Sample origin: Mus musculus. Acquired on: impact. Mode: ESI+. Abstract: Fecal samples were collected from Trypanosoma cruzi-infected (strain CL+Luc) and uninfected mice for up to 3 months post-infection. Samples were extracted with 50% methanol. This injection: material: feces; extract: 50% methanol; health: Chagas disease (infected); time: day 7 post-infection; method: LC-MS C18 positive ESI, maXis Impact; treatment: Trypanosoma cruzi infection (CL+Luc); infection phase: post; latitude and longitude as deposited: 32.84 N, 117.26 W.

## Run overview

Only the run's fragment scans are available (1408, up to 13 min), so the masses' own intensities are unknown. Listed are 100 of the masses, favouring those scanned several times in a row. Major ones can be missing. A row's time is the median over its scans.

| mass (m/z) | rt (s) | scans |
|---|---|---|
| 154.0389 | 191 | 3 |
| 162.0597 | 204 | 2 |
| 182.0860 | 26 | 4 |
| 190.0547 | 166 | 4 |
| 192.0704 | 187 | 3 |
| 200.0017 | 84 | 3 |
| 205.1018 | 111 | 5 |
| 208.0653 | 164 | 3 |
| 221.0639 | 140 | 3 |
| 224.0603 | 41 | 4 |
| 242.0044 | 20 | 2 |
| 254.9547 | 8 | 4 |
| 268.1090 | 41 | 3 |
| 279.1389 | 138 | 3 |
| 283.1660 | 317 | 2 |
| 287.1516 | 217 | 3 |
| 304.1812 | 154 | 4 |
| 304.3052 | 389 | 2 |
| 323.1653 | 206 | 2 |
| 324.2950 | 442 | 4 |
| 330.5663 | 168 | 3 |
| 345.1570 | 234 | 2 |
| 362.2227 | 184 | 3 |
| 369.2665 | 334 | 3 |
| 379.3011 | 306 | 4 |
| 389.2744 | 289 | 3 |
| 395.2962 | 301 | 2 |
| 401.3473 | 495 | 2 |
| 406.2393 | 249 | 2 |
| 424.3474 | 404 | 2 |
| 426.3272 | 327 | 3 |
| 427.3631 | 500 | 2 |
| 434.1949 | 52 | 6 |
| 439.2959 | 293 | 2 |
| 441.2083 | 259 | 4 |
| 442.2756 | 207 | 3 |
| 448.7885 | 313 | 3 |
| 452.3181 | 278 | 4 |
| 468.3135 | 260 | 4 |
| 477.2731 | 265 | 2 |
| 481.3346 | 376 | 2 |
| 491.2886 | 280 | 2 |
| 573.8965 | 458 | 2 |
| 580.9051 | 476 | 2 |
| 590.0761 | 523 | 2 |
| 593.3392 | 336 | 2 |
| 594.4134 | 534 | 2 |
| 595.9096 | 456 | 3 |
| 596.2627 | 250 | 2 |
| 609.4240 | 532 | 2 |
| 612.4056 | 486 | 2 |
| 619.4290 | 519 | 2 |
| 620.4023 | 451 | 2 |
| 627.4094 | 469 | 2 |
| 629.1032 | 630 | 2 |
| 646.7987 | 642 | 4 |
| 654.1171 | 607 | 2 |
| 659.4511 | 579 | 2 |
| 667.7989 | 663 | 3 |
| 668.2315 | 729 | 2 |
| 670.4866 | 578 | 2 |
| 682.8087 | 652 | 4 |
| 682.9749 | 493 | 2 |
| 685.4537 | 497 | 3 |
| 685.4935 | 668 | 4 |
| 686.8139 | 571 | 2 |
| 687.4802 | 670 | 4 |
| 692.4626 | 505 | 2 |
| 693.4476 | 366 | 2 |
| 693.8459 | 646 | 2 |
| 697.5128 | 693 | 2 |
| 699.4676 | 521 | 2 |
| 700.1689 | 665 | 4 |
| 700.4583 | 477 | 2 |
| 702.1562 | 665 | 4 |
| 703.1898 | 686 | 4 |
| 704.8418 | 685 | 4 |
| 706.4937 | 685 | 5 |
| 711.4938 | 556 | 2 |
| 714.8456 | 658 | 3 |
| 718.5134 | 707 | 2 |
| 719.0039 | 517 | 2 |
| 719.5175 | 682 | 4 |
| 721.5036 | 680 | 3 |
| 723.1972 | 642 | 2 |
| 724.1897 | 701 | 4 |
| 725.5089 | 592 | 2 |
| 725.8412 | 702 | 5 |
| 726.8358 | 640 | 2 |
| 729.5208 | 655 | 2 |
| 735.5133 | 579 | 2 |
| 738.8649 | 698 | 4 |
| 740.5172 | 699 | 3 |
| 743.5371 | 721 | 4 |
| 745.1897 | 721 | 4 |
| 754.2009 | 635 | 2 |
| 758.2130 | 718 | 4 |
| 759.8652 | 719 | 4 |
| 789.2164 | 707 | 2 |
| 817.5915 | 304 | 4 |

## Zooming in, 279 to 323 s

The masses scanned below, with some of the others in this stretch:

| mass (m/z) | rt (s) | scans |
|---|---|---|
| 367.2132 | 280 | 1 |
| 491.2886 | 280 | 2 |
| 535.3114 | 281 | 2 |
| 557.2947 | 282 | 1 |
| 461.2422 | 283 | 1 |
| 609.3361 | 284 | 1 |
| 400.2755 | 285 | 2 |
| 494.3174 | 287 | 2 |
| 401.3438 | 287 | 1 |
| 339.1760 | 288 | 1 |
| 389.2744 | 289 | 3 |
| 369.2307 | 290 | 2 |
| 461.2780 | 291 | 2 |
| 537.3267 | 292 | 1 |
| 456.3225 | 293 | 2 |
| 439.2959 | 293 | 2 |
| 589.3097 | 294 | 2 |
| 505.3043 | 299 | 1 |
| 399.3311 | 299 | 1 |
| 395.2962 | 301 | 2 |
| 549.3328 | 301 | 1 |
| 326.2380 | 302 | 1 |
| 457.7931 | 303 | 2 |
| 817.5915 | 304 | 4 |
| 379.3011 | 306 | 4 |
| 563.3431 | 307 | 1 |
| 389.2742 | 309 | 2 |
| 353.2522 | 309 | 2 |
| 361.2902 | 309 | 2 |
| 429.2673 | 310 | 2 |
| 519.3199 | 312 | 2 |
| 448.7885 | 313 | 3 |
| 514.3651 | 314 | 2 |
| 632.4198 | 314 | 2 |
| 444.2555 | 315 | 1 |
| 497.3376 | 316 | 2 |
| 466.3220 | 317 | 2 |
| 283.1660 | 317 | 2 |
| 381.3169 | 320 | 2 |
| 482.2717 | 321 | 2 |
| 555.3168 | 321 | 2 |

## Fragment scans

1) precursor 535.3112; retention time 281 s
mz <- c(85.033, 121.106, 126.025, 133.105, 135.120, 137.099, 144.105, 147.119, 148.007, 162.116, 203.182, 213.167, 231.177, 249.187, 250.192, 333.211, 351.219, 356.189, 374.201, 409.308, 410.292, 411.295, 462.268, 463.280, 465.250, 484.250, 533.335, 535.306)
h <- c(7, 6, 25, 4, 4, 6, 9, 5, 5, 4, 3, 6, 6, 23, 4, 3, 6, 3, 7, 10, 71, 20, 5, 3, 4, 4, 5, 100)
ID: Tentative composition C25H47N2O8S+. Estimated probability 0.64.
Structure candidates for C25H46N2O8S [M+H]+, most likely first: 22% C[N+](C)(C)CC(CC(=O)[O-])OC(=O)CCCCCCCC=CCCCCCC(=O)NCCS(=O)(=O)O (in silico) | 78% other
Peak assignments: 133.105 C7H17S+ | 147.119 C11H15+ | 148.007 C4H6NO3S+ | 203.182 C15H23+ | 249.187 C16H25O2+ | 333.211 C17H33O4S+ | 351.219 C20H31O5+ | 356.189 C18H30NO4S+ | 374.201 C18H32NO5S+ | 409.308 C23H41N2O4+ | 463.280 C25H39N2O6+ | 535.306 C25H47N2O8S+ precursor

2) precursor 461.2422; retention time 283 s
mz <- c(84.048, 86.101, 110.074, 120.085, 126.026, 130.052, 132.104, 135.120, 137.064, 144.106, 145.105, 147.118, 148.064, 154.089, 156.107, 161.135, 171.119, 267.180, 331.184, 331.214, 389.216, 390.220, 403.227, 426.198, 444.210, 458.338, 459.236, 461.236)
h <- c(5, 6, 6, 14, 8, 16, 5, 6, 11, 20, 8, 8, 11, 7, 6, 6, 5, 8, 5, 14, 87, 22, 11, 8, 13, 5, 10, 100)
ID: Unassigned.

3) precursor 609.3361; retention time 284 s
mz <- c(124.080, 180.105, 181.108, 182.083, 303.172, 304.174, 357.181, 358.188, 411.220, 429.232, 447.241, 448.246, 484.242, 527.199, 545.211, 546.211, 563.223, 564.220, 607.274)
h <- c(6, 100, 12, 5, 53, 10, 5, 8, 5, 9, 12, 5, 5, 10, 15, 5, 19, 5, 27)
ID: Tentative composition C33H45N4O7+. A better scan would help confirm this.

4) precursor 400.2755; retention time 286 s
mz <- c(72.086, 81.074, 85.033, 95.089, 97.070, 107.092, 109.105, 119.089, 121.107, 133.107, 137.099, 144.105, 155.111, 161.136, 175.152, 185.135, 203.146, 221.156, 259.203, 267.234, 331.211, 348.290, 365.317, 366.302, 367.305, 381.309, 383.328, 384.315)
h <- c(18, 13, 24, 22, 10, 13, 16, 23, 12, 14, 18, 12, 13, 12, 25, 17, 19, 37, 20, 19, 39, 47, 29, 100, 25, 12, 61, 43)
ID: Tentative composition C21H38NO6+. Much of the strong signal is not assigned to this ion.

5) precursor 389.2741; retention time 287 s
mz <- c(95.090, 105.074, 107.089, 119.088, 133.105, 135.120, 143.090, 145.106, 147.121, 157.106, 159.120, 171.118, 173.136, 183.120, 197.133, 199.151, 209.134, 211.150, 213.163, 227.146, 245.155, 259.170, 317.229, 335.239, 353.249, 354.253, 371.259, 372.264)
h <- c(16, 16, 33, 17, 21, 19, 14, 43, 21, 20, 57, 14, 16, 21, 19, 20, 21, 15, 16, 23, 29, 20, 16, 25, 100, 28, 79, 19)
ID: Likely formula C24H36O4 ([M+H]+, ion C24H37O4+). Estimated probability 0.87. Class: Steroids and steroid derivatives. A better scan would help confirm this.
Peak assignments: 171.118 C13H15+ | 197.133 C15H17+ | 209.134 C16H17+ | 211.150 C16H19+ | 213.163 C16H21+ | 227.146 C16H19O+ | 245.155 C16H21O2+ | 259.170 C17H23O2+ | 317.229 C24H29+ | 335.239 C24H31O+ loss of 3 H2O | 353.249 C24H33O2+ loss of 2 H2O | 371.259 C24H35O3+ loss of H2O

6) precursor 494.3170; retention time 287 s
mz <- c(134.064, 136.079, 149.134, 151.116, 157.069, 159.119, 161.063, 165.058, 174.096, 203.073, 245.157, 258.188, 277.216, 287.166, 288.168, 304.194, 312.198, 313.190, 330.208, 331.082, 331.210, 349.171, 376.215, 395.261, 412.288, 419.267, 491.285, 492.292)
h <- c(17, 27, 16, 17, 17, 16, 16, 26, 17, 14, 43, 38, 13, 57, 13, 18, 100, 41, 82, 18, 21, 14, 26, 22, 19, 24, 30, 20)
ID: Tentative composition C27H44NO7+. This spectrum alone may not be enough to confirm it. Estimated probability 0.72.
Peak assignments: 149.134 C11H17+ | 159.119 C12H15+ | 203.073 C12H11O3+ | 245.157 C16H21O2+ | 258.188 C17H24NO+ | 277.216 C18H29O2+ | 287.166 C18H23O3+ | 304.194 C18H26NO3+ | 330.208 C20H28NO3+ | 376.215 C21H30NO5+ | 395.261 C26H35O3+ | 412.288 C26H38NO3+

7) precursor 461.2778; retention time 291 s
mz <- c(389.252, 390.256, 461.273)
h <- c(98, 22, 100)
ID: Tentative composition C21H42NaO9+. A better scan would help confirm this. Estimated probability 0.71.
Structure candidates for C21H42O9 [M+Na]+, most likely first: 15% CC(O)COC(C)COC(C)COC(C)COC(C)COC(C)COCCC(=O)O | 7% CC(O)COC(C)COC(C)COC(C)COC(C)COC(C)COC(C)C(=O)O (in silico) | 78% other

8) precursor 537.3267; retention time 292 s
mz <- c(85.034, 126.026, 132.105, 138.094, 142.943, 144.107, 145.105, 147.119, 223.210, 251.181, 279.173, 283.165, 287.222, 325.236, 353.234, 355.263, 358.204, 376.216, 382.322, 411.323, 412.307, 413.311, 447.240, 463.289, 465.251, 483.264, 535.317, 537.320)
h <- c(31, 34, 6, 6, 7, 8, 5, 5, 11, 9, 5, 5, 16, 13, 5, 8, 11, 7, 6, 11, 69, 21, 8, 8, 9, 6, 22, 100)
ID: Likely formula C25H48N2O8S ([M+H]+, ion C25H49N2O8S+). A better scan would help confirm this. Estimated probability 0.71.
Structure candidates for C25H48N2O8S [M+H]+, most likely first: 16% C[N+](C)(C)CC(CC(=O)[O-])OC(=O)CCCCCCCCCCCCCCC(=O)NCCS(=O)(=O)O (in silico) | 84% other
Peak assignments: 145.105 C8H17S+ | 279.173 C15H23N2O3+ | 287.222 C16H31O4+ | 353.234 C20H33O5+ | 358.204 C18H32NO4S+ | 376.216 C18H34NO5S+ | 411.323 C23H43N2O4+ | 412.307 C23H42NO5+ | 463.289 C22H43N2O6S+ loss of C3H6O2 | 465.251 C22H41O8S+ loss of C3H8N2

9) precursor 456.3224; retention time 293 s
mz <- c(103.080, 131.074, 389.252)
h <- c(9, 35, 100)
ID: Tentative composition C21H46NO9+. A better scan would help confirm this. Estimated probability 0.53.

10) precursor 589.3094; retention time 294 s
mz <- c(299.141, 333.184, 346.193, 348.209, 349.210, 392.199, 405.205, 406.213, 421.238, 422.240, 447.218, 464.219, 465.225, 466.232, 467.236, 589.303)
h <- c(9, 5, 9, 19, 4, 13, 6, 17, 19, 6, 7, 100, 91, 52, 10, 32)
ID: Likely formula C33H40N4O6 ([M+H]+, ion C33H41N4O6+). Estimated probability 0.87.
Structure candidates for C33H40N4O6 [M+H]+, most likely first: 13% CC=C1C(=CC2=NC(=Cc3[nH]c(CC4NC(=O)C(CC)=C4C)c(C)c3CCC(=O)O)C(CCC(=O)O)=C2C)NC(=O)C1C (in silico) | 87% other
Peak assignments: 299.141 C17H19N2O3+ | 346.193 C22H24N3O+ | 348.209 C22H26N3O+ | 392.199 C23H26N3O3+ | 406.213 C24H28N3O3+ | 447.218 C28H31O5+ | 464.219 C26H30N3O5+ | 466.232 C26H32N3O5+ | 589.303 C33H41N4O6+ precursor

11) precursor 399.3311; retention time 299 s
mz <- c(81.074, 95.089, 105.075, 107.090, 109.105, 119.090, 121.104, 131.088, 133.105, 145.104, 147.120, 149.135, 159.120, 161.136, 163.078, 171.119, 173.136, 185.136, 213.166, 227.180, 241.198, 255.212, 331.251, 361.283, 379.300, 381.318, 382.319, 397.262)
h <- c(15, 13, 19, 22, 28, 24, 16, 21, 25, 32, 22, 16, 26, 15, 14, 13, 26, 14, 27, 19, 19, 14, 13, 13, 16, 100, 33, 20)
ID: Tentative composition C27H43O2+. A better scan would help confirm this. Much of the strong signal is not assigned to this ion.

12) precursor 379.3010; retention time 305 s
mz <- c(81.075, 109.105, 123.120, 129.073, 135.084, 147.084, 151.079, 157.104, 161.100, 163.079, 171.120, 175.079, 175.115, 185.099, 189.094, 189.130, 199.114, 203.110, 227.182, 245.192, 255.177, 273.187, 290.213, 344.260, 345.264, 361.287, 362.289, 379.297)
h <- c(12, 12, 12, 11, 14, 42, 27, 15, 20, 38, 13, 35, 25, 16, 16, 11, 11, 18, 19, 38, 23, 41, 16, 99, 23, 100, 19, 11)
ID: Tentative composition C22H39N2O3+. A better scan would help confirm this. Much of the strong signal is not assigned to this ion.

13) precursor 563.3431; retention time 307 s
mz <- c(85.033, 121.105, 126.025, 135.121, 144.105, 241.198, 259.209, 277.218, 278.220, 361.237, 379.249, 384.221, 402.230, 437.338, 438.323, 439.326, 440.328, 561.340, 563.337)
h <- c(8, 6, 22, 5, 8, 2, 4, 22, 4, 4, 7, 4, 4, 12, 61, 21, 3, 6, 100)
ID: Tentative composition C27H51N2O8S+. A better scan would help confirm this. Estimated probability 0.60.
Structure candidates for C27H50N2O8S [M+H]+, most likely first: 10% C[N+](C)(C)CC(CC(=O)[O-])OC(=O)CCCCCCCC=CCCCCCCCC(=O)NCCS(=O)(=O)O (in silico) | 90% other
Peak assignments: 277.218 C18H29O2+ | 361.237 C17H33N2O6+ | 384.221 C20H34NO4S+ | 402.230 C20H36NO5S+ | 438.323 C25H44NO5+ | 563.337 C27H51N2O8S+ precursor

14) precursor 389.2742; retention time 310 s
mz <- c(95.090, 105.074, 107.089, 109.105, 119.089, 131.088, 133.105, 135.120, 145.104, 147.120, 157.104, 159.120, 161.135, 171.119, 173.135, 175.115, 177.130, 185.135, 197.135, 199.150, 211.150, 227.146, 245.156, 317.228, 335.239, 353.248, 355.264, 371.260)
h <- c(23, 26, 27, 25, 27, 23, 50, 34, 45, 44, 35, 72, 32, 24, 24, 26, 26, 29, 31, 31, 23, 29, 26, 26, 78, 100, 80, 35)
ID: Tentatively CC(CCC(=O)O)C1CCC2C3C(=O)C(O)C4CC(O)CCC4(C)C3CCC12C or a related isomer (C24H38O5, [M+H-H2O]+).

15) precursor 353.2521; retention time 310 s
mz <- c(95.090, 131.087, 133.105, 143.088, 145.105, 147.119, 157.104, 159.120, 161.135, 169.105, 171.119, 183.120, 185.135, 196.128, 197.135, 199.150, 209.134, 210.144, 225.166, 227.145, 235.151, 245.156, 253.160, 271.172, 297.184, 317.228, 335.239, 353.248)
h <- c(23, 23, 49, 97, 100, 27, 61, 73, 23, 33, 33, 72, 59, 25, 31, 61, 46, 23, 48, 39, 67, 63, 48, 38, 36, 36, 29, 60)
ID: Tentative composition C24H33O2+. A better scan would help confirm this. Estimated probability 0.59.
Peak assignments: 131.087 C10H11+ | 147.119 C11H15+ | 161.135 C12H17+ | 171.119 C13H15+ | 185.135 C14H17+ | 197.135 C15H17+ | 199.150 C15H19+ | 209.134 C16H17+ | 225.166 C17H21+ | 227.145 C16H19O+ | 235.151 C18H19+ | 245.156 C16H21O2+ | 253.160 C18H21O+ | 271.172 C18H23O2+ loss of C6H10 | 317.228 C24H29+ loss of 2 H2O | 335.239 C24H31O+ loss of H2O | 353.248 C24H33O2+ precursor

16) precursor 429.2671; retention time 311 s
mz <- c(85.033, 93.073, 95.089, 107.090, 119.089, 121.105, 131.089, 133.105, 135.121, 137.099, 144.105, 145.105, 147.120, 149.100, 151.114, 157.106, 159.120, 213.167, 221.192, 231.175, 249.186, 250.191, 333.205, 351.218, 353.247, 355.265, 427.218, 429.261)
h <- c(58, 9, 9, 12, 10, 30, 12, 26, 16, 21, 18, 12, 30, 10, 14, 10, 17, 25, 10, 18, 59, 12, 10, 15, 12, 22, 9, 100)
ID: Tentative composition C24H38NaO5+.

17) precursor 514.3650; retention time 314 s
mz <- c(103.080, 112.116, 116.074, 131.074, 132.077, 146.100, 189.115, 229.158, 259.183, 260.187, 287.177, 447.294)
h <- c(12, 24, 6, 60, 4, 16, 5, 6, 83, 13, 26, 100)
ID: Tentative composition C24H52NO10+. A better scan would help confirm this.

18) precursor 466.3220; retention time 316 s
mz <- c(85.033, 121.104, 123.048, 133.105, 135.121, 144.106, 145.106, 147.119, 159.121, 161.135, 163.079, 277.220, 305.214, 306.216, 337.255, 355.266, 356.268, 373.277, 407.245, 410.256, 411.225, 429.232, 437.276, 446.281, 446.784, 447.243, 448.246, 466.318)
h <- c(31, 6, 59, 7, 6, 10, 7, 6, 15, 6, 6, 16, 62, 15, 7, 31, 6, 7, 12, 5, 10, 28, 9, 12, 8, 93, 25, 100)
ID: The ion is C26H44NO6+. Much of the strong signal is not assigned to this ion.

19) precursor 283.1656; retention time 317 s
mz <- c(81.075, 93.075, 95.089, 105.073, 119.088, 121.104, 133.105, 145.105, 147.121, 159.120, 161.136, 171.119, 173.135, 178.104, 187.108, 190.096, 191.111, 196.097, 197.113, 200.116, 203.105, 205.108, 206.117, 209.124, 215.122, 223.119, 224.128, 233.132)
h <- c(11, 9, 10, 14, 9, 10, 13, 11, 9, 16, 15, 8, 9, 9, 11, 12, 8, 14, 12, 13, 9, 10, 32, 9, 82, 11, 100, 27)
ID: Tentative composition C14H23N2O4+. This ion alone may not settle the call. Much of the strong signal is not assigned to this ion.

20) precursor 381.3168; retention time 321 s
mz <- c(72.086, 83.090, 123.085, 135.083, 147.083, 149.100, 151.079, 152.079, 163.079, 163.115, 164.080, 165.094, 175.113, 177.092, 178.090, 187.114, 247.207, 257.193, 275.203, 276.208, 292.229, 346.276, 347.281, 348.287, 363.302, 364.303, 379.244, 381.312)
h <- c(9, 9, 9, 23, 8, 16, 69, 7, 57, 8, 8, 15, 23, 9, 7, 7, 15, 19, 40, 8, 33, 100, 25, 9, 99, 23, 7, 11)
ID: Tentative composition C22H41N2O3+. A better scan would help confirm this.

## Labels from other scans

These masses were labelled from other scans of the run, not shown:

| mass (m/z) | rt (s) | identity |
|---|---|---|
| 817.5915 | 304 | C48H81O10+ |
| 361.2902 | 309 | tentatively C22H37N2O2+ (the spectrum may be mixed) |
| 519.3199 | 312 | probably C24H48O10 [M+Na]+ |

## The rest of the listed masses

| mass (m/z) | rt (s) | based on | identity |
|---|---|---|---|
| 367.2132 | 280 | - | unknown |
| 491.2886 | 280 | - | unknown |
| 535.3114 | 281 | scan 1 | tentatively C25H47N2O8S+ |
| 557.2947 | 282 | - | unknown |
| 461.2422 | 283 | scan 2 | unknown |
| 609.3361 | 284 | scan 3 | tentatively C33H45N4O7+ |
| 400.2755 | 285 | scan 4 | tentatively C21H38NO6+ (the spectrum may be mixed) |
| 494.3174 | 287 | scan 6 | tentatively C27H44NO7+ |
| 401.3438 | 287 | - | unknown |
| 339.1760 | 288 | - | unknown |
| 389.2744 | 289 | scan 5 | probably C24H36O4 [M+H]+ |
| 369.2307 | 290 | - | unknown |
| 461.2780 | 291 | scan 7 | tentatively C21H42NaO9+ |
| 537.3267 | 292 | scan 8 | probably C25H48N2O8S [M+H]+ |
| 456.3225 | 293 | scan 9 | tentatively C21H46NO9+ |
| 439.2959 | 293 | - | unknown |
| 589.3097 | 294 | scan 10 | probably C33H40N4O6 [M+H]+ |
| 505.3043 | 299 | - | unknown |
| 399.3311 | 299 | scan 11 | tentatively C27H43O2+ (the spectrum may be mixed) |
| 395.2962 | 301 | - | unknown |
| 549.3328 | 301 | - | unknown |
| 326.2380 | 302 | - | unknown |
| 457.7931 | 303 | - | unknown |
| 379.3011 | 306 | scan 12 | tentatively C22H39N2O3+ (the spectrum may be mixed) |
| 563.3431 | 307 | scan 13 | tentatively C27H51N2O8S+ |
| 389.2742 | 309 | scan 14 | tentatively CC(CCC(=O)O)C1CCC2C3C(=O)C(O)C4CC(O)CCC4(C)C3CCC12C or an isomer, C24H38O5 [M+H-H2O]+ |
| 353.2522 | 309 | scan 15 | tentatively C24H33O2+ |
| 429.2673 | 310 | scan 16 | tentatively C24H38NaO5+ |
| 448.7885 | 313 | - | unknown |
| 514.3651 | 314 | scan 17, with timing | probably [M+NH4]+ of the molecule that gives 519.3199 (C24H48O10) |
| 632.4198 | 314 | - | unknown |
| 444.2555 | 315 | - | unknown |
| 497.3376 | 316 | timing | probably [M+H]+ of the molecule that gives 519.3199 (C24H48O10) |
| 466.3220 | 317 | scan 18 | probably C26H44NO6+ (the spectrum may be mixed) |
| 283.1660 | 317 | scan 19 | tentatively C14H23N2O4+ (the spectrum may be mixed) |
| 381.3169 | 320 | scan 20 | tentatively C22H41N2O3+ |
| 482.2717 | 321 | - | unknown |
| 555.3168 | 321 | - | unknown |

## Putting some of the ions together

- At 312 s, 3 masses probably come from one molecule, C24H48O10: 519.3199 [M+Na]+, 497.3376 [M+H]+ and 514.3651 [M+NH4]+.